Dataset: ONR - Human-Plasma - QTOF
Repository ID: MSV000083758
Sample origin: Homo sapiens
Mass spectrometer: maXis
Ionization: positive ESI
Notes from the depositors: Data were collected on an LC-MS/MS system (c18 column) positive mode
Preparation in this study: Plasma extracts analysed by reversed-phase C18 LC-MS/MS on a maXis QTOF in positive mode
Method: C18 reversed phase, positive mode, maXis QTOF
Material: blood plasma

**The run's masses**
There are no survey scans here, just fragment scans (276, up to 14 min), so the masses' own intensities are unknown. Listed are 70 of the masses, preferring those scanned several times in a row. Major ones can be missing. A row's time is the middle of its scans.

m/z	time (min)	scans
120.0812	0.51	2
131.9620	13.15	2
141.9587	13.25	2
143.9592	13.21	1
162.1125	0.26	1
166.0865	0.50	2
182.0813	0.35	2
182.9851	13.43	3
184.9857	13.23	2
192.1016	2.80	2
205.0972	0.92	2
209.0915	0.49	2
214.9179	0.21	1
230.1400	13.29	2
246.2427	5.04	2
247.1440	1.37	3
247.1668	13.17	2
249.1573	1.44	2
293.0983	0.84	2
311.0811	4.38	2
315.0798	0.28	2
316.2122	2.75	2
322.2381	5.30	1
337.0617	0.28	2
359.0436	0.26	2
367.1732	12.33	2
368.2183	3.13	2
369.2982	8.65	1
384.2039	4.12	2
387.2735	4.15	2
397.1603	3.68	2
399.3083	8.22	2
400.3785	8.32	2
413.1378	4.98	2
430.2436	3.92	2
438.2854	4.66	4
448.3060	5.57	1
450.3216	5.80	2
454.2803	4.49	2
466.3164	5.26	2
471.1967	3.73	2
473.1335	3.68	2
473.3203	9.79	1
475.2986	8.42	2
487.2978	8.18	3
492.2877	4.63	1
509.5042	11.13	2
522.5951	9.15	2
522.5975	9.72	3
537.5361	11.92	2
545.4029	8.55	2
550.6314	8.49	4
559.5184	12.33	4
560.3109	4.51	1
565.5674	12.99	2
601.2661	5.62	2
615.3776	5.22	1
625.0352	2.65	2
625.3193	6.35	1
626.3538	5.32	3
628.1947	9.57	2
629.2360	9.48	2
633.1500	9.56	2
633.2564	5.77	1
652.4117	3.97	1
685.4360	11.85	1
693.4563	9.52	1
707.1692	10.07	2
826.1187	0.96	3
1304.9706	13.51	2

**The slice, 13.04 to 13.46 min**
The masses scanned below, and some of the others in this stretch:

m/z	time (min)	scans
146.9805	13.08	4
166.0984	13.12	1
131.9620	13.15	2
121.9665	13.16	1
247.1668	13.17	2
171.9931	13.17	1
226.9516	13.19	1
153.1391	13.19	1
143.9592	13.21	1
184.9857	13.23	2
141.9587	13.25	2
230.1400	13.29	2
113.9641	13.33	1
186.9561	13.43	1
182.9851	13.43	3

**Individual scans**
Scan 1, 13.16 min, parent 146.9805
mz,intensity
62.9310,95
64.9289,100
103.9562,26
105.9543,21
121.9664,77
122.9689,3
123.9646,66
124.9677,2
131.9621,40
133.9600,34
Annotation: Reads as inorganic or metal-containing ion.

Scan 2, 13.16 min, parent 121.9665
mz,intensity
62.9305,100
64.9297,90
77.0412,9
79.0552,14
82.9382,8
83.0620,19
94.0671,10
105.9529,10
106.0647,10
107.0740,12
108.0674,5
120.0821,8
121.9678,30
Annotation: Reads as inorganic or metal-containing ion.

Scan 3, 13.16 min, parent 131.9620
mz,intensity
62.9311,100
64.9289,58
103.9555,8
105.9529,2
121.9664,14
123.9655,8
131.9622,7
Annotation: Reads as inorganic or metal-containing ion.

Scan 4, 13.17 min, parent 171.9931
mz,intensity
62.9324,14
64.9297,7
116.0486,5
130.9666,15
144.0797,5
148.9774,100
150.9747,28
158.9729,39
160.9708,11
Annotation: Reads as inorganic or metal-containing ion.

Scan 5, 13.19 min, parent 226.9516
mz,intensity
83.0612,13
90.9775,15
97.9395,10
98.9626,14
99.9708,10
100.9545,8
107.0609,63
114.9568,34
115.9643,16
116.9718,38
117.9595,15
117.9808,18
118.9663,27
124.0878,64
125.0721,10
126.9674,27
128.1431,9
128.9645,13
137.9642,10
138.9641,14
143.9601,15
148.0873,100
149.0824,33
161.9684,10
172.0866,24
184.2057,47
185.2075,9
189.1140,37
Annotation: Reads as salt cluster ion. This scan alone may not settle the call.

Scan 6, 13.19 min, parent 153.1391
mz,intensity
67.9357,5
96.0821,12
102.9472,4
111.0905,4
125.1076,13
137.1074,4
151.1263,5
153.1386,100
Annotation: Ion formula C9H17N2+; adduct and structure open. This scan alone may not settle the call.

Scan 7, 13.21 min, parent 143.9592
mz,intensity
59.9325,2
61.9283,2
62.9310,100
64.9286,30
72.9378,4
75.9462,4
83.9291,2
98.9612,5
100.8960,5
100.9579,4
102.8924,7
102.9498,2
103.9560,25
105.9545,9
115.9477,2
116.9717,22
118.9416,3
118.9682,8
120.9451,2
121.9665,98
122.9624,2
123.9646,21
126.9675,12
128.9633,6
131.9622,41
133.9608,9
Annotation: Reads as inorganic or metal-containing ion.

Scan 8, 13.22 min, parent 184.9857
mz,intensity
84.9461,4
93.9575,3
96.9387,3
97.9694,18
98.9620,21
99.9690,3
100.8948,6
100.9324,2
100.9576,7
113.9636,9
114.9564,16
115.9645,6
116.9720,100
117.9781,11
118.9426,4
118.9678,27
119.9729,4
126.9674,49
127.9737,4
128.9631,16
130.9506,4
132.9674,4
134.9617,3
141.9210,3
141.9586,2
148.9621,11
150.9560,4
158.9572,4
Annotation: Reads as inorganic or metal-containing ion.

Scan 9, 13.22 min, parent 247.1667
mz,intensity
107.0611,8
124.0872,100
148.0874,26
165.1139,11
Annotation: Best ion formula, uncertain: C12H19N6+.
Annotated peaks: 107.0611: C6H7N2+ | 124.0872: C6H10N3+ | 148.0874: C8H10N3+ (C4H9N3 lost) | 165.1139: C8H13N4+ (C4H6N2 lost)

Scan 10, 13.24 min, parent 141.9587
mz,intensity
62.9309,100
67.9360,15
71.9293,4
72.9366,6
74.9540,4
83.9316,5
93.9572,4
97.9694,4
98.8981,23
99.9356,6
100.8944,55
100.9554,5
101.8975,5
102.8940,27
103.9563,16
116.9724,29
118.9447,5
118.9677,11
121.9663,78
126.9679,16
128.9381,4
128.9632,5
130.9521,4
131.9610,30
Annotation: Reads as inorganic or metal-containing ion.

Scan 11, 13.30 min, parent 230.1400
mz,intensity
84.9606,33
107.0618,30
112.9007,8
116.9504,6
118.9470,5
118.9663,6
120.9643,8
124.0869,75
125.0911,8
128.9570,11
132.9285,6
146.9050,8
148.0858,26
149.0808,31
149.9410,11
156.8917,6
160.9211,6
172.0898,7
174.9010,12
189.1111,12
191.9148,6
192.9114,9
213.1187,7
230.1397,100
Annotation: Best ion formula, uncertain: C12H16N5+. This ion alone may not settle the call.

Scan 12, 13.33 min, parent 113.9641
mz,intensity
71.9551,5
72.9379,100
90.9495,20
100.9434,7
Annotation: Reads as inorganic or metal-containing ion.

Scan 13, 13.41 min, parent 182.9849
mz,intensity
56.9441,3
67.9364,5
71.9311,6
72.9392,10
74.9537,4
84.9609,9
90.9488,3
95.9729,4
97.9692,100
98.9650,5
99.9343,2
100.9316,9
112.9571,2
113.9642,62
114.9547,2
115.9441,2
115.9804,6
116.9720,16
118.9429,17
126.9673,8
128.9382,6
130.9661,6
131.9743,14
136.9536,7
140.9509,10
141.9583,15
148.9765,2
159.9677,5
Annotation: Reads as inorganic or metal-containing ion.

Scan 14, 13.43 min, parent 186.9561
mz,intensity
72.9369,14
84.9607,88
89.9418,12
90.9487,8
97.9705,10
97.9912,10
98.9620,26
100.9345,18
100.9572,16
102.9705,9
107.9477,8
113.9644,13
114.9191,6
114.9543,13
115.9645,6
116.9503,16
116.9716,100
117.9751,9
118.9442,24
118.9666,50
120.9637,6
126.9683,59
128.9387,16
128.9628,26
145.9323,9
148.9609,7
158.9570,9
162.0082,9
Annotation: Reads as inorganic or metal-containing ion.

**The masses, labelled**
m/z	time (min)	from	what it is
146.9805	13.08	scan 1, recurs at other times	probably an inorganic or metal-containing ion (perhaps background, or a peak's tail)
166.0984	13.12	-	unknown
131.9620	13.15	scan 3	probably an inorganic or metal-containing ion
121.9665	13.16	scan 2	probably an inorganic or metal-containing ion
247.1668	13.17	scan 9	tentatively C12H19N6+
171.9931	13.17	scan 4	probably an inorganic or metal-containing ion
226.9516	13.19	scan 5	probably a salt cluster ion
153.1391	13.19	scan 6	probably C9H17N2+
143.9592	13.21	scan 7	probably an inorganic or metal-containing ion
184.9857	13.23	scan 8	probably an inorganic or metal-containing ion
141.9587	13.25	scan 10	probably an inorganic or metal-containing ion
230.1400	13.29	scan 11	tentatively C12H16N5+
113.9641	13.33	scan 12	probably an inorganic or metal-containing ion
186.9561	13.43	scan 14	probably an inorganic or metal-containing ion
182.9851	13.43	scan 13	probably an inorganic or metal-containing ion